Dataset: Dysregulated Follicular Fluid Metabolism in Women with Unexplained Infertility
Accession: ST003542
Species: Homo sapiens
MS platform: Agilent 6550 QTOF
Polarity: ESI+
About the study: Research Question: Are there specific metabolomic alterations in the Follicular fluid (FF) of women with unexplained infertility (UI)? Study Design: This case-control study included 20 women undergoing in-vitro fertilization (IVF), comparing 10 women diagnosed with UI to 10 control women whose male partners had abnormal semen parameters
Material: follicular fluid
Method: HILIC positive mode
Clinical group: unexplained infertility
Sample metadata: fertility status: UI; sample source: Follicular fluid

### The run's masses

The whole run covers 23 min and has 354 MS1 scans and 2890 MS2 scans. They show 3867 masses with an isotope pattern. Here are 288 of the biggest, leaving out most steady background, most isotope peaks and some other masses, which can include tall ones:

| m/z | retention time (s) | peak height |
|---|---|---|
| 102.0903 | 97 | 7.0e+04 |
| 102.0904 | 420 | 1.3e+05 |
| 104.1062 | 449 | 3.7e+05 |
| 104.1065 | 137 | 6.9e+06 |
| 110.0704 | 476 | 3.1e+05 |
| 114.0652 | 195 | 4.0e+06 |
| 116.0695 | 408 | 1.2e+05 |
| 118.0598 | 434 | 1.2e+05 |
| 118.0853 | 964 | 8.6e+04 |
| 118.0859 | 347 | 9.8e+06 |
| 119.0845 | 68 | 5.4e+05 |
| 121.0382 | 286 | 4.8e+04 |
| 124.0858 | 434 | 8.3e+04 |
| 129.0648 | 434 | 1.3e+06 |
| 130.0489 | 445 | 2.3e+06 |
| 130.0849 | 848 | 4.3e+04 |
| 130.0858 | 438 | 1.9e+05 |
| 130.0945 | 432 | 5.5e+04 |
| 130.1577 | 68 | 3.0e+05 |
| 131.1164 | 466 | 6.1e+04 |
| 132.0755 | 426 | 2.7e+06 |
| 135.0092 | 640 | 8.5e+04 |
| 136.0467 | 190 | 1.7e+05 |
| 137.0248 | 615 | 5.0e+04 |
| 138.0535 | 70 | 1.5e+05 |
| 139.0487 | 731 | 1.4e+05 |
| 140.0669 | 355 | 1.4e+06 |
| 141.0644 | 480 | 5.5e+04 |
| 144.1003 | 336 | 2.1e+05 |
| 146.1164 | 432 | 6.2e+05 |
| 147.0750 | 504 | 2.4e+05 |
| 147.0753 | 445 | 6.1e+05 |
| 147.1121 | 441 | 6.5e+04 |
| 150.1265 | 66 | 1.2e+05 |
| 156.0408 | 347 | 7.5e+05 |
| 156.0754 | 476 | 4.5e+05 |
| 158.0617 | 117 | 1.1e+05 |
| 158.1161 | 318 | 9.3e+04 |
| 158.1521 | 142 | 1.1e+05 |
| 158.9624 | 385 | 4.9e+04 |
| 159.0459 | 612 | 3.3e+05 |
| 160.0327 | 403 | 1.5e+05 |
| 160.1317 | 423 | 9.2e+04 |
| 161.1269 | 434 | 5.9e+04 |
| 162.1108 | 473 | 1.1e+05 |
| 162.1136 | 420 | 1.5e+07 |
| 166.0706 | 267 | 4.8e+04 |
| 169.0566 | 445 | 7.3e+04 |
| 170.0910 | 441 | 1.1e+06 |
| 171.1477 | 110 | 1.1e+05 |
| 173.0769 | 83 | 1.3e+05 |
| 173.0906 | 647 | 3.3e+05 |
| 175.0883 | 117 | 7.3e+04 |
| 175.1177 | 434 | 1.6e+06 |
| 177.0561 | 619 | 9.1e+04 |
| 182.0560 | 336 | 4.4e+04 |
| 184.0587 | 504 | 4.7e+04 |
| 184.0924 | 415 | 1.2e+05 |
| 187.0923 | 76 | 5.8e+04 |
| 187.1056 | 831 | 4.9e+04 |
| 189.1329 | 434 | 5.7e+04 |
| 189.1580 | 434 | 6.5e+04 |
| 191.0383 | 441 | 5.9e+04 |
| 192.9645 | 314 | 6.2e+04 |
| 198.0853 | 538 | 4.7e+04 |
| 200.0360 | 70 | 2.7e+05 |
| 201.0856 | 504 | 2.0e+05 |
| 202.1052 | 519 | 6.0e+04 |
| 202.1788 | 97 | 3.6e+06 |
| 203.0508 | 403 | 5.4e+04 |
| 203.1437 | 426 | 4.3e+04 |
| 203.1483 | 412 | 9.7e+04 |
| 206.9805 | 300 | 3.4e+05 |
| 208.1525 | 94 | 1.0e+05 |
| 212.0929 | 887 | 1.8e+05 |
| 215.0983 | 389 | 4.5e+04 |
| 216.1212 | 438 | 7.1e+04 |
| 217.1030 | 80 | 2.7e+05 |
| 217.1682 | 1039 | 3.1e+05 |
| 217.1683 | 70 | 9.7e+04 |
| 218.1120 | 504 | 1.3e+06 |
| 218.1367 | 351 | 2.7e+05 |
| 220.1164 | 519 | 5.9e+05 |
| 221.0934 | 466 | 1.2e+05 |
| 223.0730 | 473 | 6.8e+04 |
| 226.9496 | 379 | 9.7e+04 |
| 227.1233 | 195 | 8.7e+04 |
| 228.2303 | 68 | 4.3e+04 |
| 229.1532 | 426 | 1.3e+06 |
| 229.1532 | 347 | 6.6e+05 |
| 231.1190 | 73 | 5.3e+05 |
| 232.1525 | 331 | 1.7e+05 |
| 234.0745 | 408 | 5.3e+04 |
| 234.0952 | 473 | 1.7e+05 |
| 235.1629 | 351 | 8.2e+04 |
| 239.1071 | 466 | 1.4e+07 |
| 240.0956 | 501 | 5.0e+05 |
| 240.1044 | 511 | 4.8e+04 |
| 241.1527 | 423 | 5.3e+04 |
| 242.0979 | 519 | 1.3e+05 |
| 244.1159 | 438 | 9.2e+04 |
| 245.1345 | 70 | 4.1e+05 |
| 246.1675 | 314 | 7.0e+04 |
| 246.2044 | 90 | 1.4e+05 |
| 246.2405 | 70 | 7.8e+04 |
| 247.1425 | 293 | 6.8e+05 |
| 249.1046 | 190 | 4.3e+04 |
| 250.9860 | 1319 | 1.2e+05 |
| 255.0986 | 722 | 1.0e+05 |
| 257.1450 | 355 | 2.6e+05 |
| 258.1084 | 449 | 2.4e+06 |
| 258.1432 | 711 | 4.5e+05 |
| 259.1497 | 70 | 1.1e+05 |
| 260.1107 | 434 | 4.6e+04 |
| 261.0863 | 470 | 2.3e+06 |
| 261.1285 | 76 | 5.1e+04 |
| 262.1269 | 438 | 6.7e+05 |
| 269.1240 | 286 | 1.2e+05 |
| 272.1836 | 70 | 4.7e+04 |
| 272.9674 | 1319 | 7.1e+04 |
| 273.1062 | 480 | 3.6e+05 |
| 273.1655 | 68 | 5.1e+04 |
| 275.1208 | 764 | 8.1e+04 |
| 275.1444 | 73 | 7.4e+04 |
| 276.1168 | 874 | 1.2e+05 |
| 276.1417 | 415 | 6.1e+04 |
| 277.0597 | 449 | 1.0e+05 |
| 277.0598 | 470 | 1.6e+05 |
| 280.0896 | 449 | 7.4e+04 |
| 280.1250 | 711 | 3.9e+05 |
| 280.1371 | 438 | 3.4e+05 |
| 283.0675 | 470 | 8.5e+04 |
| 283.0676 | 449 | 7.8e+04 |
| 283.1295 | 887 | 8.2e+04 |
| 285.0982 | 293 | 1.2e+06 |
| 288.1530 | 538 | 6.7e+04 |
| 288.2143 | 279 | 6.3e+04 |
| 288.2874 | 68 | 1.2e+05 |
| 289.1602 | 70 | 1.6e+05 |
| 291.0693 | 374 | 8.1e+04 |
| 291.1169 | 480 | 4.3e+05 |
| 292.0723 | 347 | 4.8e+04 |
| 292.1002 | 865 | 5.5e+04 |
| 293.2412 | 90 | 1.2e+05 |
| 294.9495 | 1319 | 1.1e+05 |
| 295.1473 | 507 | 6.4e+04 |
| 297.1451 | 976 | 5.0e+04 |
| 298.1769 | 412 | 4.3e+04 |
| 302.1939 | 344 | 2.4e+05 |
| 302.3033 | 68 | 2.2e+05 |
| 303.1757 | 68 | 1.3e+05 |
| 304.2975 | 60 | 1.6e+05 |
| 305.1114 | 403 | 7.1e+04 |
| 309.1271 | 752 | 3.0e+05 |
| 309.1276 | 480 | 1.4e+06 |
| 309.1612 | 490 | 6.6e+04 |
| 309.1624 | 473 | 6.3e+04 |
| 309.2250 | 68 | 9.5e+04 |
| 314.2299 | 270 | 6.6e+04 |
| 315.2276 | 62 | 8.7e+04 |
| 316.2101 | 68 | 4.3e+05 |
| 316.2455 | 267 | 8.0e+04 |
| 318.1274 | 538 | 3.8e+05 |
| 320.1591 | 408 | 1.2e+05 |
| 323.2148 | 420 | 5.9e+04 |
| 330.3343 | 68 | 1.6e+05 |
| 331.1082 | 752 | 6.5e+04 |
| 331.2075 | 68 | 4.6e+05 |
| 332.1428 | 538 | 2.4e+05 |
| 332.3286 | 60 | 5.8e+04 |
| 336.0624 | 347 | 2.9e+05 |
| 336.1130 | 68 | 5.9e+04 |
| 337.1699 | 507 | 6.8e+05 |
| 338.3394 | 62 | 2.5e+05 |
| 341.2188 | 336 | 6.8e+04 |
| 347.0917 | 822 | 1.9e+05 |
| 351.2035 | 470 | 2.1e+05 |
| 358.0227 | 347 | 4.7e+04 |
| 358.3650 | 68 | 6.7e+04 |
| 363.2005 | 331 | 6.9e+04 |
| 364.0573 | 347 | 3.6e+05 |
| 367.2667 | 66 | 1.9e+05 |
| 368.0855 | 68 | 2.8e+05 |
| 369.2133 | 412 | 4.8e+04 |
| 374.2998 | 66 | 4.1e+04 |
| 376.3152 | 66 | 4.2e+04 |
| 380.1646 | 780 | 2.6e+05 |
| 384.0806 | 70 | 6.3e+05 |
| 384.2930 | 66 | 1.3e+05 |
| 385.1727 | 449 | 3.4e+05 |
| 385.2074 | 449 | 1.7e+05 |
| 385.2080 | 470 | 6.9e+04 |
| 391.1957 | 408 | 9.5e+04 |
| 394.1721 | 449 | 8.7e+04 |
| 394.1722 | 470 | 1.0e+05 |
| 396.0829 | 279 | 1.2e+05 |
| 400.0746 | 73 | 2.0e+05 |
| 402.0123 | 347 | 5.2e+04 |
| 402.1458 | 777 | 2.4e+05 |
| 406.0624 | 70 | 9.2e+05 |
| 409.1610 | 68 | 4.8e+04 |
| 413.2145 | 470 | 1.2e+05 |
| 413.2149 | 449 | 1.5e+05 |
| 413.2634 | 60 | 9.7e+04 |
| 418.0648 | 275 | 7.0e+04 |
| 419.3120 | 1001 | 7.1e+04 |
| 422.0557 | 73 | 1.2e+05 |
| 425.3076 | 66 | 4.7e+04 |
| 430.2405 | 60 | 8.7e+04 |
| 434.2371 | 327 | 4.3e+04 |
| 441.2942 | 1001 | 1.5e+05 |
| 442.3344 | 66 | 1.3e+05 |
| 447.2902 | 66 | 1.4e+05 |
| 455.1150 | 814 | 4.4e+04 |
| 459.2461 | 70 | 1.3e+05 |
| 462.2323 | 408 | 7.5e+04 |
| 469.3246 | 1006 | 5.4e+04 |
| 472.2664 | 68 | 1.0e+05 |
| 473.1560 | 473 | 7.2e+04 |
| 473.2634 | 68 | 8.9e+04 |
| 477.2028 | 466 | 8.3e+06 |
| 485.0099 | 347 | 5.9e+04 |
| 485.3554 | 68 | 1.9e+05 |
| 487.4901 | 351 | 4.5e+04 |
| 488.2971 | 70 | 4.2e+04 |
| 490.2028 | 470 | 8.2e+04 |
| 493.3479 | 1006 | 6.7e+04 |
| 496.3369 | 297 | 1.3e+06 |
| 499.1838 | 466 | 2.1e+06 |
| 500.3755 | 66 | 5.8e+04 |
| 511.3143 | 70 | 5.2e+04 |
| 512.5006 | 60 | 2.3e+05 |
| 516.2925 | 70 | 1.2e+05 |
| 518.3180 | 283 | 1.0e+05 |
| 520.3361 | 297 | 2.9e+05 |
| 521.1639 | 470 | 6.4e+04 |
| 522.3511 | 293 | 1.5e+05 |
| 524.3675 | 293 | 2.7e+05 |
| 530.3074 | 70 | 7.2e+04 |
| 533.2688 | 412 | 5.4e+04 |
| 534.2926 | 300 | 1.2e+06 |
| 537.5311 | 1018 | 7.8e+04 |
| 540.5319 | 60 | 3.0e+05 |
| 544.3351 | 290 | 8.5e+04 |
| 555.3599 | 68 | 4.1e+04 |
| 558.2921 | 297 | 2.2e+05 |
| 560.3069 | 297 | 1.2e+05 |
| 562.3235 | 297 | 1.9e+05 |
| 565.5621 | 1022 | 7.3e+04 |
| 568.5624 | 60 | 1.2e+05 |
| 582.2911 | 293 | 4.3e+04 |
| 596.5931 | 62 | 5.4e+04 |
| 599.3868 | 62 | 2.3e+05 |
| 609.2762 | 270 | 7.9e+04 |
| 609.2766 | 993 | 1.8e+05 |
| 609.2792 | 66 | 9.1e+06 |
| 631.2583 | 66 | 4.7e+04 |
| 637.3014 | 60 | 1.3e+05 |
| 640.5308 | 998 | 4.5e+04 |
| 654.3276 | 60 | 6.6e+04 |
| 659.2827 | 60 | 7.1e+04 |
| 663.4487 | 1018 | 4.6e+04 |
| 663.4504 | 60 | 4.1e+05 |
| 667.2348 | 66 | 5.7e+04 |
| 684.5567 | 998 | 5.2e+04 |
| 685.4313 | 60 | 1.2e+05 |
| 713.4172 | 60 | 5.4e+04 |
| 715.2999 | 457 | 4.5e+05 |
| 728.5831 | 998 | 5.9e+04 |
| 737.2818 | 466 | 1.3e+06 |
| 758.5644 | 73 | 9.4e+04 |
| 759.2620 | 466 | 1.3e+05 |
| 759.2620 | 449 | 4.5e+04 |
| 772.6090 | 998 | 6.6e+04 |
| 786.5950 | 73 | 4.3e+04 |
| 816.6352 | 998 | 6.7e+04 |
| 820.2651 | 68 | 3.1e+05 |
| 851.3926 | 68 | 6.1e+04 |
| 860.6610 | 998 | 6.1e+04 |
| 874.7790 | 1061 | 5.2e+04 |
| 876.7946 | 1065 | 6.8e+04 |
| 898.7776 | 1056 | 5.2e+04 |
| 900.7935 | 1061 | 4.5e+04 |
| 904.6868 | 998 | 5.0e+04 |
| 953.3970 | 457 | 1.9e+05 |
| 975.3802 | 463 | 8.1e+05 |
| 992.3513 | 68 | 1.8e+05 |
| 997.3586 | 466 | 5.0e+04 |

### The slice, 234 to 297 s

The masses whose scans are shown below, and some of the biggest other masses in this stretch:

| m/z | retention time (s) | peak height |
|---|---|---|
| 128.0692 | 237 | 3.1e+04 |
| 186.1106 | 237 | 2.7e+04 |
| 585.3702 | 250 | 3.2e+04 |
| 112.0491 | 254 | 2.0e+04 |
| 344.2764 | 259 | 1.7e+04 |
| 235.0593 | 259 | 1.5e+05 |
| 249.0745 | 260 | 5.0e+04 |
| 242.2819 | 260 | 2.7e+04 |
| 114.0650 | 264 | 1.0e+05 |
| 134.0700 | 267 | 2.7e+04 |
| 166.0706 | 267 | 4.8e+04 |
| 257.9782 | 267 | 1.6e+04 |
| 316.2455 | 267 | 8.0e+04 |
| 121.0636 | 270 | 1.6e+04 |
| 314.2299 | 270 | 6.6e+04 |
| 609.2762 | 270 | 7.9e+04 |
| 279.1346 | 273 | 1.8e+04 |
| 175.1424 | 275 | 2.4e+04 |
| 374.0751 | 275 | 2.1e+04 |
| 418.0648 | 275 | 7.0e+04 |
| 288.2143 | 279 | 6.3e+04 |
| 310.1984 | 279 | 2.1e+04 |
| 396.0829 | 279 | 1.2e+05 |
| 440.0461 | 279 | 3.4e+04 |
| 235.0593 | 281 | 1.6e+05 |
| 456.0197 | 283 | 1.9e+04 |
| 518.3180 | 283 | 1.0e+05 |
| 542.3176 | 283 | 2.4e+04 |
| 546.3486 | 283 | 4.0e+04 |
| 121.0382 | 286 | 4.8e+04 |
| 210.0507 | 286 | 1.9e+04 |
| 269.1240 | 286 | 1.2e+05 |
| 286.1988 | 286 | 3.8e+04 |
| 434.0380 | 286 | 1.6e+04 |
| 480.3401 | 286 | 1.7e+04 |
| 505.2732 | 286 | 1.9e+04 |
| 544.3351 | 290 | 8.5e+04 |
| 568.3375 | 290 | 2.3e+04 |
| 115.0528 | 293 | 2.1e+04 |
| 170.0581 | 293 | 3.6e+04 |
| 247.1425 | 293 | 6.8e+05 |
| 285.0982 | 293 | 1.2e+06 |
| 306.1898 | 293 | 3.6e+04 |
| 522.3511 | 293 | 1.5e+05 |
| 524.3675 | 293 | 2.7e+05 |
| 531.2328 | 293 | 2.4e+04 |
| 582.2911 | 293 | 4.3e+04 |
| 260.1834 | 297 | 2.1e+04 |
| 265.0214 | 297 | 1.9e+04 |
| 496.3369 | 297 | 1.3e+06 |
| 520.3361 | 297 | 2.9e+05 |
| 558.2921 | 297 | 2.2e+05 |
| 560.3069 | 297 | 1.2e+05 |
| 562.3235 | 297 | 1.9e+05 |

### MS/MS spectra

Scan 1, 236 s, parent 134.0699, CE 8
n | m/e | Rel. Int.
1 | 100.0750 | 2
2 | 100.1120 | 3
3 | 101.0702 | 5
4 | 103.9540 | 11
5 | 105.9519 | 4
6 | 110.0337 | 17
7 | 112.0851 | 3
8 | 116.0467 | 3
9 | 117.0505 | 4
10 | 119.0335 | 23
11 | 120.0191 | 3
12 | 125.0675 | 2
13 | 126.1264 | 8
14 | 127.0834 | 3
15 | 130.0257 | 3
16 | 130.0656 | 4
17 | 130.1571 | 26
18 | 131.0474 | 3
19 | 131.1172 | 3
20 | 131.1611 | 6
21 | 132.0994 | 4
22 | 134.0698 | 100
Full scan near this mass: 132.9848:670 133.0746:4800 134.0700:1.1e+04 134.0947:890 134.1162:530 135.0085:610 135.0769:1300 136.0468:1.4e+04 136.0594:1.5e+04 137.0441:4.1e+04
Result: No confident match or formula.

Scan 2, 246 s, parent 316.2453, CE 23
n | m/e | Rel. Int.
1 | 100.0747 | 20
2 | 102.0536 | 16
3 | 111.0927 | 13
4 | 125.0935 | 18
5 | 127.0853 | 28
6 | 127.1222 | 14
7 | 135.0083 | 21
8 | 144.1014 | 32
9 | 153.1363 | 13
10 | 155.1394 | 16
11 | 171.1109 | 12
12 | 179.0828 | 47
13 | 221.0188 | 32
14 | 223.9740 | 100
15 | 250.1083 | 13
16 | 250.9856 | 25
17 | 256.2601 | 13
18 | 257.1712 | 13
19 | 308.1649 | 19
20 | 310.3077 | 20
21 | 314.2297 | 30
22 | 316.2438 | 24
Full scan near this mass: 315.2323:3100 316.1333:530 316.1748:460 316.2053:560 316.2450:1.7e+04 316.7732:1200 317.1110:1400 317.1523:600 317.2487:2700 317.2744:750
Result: Tentative composition C17H34NO4+. Some main peaks are unassigned, so the spectrum may be mixed.

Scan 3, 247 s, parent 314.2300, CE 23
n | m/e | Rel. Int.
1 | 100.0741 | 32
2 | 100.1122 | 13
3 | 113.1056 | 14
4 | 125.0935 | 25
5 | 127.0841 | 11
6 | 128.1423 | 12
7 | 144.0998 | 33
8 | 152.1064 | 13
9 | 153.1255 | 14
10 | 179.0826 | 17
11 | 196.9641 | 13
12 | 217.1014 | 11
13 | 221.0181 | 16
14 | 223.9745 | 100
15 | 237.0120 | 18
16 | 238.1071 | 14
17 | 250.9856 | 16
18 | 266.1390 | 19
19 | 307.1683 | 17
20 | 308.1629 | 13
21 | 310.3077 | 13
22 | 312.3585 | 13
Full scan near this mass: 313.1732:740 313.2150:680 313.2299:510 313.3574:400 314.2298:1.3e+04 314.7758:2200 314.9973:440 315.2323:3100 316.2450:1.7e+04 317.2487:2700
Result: Tentative composition C17H32NO4+. Some main peaks are unassigned, so the spectrum may be mixed.

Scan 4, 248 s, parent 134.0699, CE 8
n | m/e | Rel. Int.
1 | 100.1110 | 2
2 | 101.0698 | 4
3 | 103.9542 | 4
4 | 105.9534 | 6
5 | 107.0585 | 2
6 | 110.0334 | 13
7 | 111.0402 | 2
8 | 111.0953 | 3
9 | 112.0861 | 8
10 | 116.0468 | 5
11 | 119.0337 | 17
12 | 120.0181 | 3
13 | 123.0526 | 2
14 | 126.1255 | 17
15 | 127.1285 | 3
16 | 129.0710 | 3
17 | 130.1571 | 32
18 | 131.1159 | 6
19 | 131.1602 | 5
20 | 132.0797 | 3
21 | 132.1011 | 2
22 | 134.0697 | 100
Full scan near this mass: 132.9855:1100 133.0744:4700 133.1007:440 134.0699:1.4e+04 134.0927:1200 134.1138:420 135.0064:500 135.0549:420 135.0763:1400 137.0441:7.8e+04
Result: By mass alone: 107.0585 C6H7N2+.

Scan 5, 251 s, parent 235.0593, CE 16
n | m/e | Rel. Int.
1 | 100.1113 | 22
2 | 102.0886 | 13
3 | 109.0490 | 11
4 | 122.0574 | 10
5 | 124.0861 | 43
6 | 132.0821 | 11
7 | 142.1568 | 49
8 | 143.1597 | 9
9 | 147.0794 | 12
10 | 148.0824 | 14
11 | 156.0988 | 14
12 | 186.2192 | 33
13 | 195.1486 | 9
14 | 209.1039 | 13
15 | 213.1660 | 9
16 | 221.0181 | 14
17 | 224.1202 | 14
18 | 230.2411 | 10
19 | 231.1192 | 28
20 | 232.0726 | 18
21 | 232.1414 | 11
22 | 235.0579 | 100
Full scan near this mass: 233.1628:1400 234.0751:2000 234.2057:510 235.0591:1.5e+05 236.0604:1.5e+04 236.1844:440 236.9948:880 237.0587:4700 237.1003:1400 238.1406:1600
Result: No confident match or formula.

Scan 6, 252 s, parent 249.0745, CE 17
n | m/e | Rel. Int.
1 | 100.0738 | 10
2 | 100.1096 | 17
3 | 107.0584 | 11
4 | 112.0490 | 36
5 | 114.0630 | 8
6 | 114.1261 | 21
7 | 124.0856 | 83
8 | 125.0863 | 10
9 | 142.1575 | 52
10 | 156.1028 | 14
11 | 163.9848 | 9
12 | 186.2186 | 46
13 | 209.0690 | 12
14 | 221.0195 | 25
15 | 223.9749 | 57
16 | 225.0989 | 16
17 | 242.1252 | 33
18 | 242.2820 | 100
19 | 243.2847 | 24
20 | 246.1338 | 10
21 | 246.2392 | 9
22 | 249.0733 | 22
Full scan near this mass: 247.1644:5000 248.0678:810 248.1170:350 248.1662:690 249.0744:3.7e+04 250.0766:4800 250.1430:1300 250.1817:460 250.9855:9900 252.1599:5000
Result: By mass alone: 124.0856 C6H10N3+, 112.0490 C4H6N3O+.

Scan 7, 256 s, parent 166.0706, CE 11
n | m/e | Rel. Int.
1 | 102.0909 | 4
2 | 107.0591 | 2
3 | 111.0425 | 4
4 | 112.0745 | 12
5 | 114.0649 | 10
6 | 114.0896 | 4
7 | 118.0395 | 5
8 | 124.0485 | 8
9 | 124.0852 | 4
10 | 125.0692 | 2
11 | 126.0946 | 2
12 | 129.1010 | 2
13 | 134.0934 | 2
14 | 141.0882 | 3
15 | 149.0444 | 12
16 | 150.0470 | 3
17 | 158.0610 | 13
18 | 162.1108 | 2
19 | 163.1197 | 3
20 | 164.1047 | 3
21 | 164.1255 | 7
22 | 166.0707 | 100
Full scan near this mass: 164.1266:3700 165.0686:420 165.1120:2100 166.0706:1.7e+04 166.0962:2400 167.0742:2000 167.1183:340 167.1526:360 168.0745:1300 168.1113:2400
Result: Tentative composition C6H8N5O+. A better scan would help confirm this.

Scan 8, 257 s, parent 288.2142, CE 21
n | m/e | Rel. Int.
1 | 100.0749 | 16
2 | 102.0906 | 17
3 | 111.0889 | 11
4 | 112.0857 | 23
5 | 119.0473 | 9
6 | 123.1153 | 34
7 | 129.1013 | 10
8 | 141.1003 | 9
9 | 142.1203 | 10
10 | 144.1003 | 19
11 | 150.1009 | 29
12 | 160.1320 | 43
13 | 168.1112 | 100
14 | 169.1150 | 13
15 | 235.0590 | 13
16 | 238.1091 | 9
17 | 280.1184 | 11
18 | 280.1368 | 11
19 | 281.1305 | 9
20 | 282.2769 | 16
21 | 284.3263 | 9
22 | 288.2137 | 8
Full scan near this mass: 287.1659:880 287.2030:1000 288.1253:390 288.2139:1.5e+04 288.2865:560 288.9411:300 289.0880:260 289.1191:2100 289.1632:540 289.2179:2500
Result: Tentative composition C15H30NO4+. A better scan would help confirm this. Some main peaks are unassigned, so the spectrum may be mixed.

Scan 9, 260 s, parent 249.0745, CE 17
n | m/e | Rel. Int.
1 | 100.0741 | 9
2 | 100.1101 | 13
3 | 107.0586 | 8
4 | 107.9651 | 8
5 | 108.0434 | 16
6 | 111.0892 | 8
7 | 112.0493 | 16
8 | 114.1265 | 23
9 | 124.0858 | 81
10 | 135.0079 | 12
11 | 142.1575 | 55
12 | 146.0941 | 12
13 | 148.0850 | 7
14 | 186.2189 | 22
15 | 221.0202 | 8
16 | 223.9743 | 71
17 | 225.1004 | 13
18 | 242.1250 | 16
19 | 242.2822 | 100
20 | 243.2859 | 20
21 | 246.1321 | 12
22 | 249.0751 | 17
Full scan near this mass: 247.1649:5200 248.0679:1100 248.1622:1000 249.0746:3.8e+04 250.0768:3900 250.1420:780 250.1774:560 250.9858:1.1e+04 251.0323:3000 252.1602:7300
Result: By mass alone: 124.0858 C6H10N3+, 112.0493 C4H6N3O+, 107.0586 C6H7N2+.

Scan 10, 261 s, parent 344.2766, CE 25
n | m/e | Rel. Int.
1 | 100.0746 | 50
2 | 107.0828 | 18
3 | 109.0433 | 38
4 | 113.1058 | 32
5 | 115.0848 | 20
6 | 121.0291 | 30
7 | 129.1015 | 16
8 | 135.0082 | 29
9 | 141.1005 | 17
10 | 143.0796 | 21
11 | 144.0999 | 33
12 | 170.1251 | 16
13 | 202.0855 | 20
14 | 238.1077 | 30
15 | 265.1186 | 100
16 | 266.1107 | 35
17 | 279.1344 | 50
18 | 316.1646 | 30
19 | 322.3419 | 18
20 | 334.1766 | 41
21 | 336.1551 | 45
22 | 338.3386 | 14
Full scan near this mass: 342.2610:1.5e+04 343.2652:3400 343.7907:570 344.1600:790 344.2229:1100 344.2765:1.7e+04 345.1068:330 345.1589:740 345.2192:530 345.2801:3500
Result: Tentative composition C19H38NO4+. Some main peaks are unassigned, so the spectrum may be mixed.

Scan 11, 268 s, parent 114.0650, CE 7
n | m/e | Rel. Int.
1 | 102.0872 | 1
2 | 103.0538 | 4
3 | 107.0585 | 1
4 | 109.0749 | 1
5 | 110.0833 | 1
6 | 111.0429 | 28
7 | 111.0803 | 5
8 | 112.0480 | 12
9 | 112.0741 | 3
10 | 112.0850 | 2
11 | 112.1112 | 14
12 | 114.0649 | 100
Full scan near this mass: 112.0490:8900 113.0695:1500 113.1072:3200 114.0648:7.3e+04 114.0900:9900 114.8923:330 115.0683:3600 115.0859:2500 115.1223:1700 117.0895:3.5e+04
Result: Not annotated.

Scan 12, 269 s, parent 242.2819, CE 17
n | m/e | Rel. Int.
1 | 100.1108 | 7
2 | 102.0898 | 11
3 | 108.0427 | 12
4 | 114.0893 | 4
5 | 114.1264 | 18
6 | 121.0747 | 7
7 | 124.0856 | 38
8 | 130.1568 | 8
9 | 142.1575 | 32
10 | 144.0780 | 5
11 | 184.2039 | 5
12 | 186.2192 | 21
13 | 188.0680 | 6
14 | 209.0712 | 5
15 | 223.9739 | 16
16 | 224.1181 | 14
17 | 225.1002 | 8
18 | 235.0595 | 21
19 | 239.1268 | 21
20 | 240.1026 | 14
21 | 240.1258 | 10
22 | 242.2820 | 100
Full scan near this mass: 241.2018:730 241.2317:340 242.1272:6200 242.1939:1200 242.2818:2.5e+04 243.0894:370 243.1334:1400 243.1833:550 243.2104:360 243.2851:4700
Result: Tentative composition C16H36N+. A better scan would help confirm this.

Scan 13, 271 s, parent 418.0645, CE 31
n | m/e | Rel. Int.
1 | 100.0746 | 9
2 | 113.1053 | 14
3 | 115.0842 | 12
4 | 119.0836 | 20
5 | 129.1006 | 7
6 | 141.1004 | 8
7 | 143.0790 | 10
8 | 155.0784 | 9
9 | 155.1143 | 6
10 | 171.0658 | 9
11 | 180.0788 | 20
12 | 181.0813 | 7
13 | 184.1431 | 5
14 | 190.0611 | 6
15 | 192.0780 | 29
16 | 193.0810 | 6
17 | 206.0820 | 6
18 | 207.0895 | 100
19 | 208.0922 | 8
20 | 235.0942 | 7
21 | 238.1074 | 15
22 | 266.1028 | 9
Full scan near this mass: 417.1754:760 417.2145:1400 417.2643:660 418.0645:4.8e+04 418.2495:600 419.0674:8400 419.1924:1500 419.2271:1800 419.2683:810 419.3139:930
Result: By mass alone: 119.0836 C9H11+.

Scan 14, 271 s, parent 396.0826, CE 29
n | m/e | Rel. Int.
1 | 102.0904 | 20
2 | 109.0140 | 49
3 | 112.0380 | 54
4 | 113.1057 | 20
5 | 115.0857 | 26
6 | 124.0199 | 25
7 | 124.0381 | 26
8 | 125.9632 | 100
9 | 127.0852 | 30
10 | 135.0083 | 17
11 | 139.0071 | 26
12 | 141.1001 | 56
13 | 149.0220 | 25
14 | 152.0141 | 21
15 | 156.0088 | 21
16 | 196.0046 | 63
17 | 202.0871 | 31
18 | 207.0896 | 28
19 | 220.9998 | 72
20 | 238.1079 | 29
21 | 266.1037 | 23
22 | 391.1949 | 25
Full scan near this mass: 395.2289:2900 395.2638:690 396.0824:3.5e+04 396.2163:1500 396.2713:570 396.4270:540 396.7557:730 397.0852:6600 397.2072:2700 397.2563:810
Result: By mass alone: 115.0857 C5H11N2O+, 113.1057 C6H13N2+, 112.0380 C5H6NO2+.

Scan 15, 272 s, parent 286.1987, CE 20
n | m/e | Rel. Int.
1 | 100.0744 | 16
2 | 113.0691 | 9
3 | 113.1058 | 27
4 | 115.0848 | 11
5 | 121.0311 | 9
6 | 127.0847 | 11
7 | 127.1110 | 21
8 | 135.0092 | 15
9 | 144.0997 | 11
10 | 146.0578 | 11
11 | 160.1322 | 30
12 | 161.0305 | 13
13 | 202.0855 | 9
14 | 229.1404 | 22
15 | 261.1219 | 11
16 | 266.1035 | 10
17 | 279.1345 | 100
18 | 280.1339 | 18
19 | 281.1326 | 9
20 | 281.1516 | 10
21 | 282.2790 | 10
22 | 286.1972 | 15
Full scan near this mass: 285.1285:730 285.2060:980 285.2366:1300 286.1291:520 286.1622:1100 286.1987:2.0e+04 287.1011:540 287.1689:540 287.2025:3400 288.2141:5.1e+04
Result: By mass alone: 160.1322 C8H18NO2+, 127.1110 C8H15O+, 113.1058 C6H13N2+.

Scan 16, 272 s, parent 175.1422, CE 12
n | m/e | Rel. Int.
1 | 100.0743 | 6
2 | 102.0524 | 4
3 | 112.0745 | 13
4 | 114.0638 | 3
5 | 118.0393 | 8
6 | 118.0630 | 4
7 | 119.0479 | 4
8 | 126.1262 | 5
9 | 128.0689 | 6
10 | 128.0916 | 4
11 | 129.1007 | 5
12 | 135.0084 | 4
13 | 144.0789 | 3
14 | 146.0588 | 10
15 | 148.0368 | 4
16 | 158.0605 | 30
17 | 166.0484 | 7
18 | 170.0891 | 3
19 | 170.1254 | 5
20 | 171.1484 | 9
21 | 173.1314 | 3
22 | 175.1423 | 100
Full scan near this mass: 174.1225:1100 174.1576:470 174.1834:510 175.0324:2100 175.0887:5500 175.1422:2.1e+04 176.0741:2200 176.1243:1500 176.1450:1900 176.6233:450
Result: Losses from the precursor: C2H6O to 129.1007. By mass alone: 126.1262 C8H16N+.

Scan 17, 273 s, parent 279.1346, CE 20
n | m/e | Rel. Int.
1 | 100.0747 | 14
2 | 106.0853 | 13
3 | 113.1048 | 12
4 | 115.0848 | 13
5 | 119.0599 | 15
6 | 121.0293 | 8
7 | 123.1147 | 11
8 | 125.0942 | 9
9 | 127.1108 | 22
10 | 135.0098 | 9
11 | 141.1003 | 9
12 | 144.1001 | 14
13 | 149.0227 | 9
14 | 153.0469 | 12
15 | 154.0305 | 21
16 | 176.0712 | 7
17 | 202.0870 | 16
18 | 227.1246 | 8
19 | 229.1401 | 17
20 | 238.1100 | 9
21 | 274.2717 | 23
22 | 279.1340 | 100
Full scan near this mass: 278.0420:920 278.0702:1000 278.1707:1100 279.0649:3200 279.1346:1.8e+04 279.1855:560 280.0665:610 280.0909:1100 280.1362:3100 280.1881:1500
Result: By mass alone: 115.0848 C5H11N2O+, 106.0853 C4H12NO2+.

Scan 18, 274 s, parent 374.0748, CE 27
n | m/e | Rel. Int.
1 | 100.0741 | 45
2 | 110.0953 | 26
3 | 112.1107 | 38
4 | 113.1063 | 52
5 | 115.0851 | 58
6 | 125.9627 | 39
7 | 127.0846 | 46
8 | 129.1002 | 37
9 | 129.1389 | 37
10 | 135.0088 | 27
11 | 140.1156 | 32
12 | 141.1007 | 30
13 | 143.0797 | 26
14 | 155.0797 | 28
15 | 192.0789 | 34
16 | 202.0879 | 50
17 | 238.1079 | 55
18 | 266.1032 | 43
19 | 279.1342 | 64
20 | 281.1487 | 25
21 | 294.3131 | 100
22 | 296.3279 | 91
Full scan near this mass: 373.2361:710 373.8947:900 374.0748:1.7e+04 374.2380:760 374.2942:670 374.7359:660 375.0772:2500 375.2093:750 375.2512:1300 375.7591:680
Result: By mass alone: 143.0797 C6H11N2O2+, 115.0851 C5H11N2O+, 113.1063 C6H13N2+, 112.1107 C7H14N+, 110.0953 C7H12N+.

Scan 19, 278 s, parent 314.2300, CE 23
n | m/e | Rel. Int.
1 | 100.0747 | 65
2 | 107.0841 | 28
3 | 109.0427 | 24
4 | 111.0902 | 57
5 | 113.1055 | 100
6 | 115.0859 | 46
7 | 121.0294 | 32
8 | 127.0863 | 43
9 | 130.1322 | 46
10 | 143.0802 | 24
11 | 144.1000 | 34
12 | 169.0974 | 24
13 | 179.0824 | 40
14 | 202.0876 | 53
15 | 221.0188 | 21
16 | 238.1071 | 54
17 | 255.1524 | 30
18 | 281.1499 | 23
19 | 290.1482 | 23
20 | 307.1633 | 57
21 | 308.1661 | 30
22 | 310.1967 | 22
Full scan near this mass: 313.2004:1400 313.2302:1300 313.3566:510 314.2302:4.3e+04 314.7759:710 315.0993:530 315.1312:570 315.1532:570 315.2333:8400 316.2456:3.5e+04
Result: Tentative composition C17H32NO4+. This spectrum alone may not be enough to confirm it. Some main peaks are unassigned, so the spectrum may be mixed.

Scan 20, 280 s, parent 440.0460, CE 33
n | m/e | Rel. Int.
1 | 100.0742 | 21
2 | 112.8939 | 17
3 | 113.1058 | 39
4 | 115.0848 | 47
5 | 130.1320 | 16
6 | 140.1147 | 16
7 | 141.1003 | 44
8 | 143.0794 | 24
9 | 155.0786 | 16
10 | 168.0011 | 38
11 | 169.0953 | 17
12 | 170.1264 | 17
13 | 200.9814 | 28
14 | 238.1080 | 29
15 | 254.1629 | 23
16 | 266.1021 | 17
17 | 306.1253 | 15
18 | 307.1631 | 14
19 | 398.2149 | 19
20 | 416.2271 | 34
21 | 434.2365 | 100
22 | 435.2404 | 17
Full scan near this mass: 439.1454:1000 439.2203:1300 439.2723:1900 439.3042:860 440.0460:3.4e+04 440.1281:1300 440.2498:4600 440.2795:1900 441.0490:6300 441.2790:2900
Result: By mass alone: 130.1320 C6H16N3+, 115.0848 C5H11N2O+, 113.1058 C6H13N2+.

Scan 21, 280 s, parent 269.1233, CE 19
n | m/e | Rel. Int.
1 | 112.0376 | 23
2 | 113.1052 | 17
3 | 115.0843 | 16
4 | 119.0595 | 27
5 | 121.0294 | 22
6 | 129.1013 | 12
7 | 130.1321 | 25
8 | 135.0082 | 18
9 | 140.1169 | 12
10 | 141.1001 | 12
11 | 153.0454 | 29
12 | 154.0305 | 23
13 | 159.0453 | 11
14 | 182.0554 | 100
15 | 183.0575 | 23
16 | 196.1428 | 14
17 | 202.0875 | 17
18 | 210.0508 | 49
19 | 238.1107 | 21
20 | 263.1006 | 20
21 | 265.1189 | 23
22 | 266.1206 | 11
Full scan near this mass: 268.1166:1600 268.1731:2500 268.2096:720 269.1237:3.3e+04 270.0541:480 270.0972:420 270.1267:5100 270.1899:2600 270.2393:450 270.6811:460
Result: The ion is C14H18N2NaO2+. This ion alone may not settle the call.

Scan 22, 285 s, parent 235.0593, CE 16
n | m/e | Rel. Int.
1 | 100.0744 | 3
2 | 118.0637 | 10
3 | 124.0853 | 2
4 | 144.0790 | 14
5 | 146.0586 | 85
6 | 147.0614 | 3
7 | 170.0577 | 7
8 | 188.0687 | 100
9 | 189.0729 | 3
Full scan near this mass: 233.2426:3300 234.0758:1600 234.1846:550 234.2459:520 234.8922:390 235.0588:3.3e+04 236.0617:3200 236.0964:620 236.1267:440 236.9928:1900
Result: By mass alone: 144.0790 C10H10N+.

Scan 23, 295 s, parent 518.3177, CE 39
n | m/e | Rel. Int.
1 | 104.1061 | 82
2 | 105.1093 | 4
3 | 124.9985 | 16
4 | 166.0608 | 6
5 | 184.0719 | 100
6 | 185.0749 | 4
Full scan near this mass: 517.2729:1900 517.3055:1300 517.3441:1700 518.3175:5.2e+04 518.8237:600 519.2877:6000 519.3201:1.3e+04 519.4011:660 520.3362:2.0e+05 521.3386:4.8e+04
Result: Ion C26H49NO7P+, likely [M+H]+ of C26H48NO7P; structure open. Likely class: Glycerophospholipids.
Annotated peaks: 104.1061: C5H14NO+; 124.9985: C2H6O4P+; 166.0608: C5H13NO3P+; 184.0719: C5H15NO4P+

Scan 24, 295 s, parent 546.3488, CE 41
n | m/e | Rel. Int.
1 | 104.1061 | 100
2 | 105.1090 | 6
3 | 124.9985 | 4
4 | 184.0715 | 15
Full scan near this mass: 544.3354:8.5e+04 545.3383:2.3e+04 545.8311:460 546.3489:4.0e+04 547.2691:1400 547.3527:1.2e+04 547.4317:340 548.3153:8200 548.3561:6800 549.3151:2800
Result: A weak lead: LPC 18:0 or its isomer PC O-18:0, C26H54NO7P, [M+Na]+.
Annotated peaks: 104.1061: C5H14NO+

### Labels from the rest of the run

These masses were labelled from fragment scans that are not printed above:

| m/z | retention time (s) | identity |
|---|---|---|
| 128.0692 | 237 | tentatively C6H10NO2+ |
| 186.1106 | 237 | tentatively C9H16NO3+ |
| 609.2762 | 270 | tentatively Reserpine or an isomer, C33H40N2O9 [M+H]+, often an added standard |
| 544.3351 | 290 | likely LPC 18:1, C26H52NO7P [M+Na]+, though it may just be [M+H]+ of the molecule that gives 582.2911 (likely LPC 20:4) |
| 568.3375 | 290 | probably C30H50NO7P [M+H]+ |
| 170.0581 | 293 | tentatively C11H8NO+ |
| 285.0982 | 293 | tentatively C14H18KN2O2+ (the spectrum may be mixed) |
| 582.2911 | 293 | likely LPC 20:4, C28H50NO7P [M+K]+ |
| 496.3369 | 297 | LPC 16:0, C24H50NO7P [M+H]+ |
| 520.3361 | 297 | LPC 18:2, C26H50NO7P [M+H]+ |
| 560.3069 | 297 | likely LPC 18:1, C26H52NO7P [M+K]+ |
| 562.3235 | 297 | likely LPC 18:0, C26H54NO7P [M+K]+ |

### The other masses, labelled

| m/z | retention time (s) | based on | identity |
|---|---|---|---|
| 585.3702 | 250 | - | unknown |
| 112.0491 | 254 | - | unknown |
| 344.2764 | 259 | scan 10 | tentatively C19H38NO4+ (the spectrum may be mixed) |
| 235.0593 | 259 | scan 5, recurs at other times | unknown (perhaps background, or a peak's tail) |
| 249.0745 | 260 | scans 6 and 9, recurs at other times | unknown (perhaps background, or a peak's tail) |
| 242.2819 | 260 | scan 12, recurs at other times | tentatively C16H36N+ (perhaps background, or a peak's tail) |
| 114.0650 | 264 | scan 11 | unknown |
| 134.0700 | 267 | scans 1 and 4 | unknown |
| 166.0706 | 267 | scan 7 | tentatively C6H8N5O+ |
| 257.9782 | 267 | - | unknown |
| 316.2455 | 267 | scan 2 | tentatively C17H34NO4+ (the spectrum may be mixed) |
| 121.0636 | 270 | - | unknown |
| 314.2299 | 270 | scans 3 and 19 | tentatively C17H32NO4+ (the spectrum may be mixed) |
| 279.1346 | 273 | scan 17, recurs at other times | unknown (perhaps background, or a peak's tail) |
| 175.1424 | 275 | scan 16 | unknown |
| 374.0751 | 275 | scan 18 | unknown |
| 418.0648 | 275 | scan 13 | unknown |
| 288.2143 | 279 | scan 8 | tentatively C15H30NO4+ (the spectrum may be mixed) |
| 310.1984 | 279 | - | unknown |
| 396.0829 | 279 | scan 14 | unknown |
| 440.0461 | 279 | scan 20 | unknown |
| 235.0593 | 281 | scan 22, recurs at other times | unknown (perhaps background, or a peak's tail) |
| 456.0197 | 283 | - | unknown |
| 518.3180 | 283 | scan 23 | probably C26H48NO7P [M+H]+ |
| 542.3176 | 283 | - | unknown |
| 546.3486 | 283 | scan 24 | tentatively LPC 18:0 or its isomer PC O-18:0, C26H54NO7P [M+Na]+ |
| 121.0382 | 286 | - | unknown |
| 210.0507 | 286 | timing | probably an in-source fragment of the molecule that gives 269.1240 (C14H18N2NaO2+) |
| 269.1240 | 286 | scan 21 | probably C14H18N2NaO2+ |
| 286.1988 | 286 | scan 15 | unknown |
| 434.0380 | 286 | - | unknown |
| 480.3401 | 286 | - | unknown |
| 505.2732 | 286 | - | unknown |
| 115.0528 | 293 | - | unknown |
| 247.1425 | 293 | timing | probably [M+H]+ of the molecule that gives 285.0982 (tentatively C14H18N2O2) |
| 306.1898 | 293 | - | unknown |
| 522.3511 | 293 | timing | probably [M+H]+ of the molecule that gives 560.3069 (likely LPC 18:1) |
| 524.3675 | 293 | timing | probably [M+H]+ of the molecule that gives 562.3235 (likely LPC 18:0) |
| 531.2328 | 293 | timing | probably [2M+K]+ of the molecule that gives 285.0982 (tentatively C14H18N2O2) |
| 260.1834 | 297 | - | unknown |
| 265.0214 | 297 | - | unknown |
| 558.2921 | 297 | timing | probably [M+K]+ of the molecule that gives 520.3361 (LPC 18:2) |

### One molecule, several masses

- At 293 s, 3 masses probably come from one molecule, C14H18N2O2: 285.0982 [M+K]+, 247.1425 [M+H]+ and 531.2328 [2M+K]+.
- At 297 s, 2 masses probably come from one molecule, LPC 18:2 (C26H50NO7P): 520.3361 [M+H]+ and 558.2921 [M+K]+.
- At 297 s, 2 masses probably come from one molecule, likely LPC 18:0 (C26H54NO7P): 562.3235 [M+K]+ and 524.3675 [M+H]+.
- At 297 s, 2 masses probably come from one molecule, likely LPC 18:1 (C26H52NO7P): 560.3069 [M+K]+ and 522.3511 [M+H]+.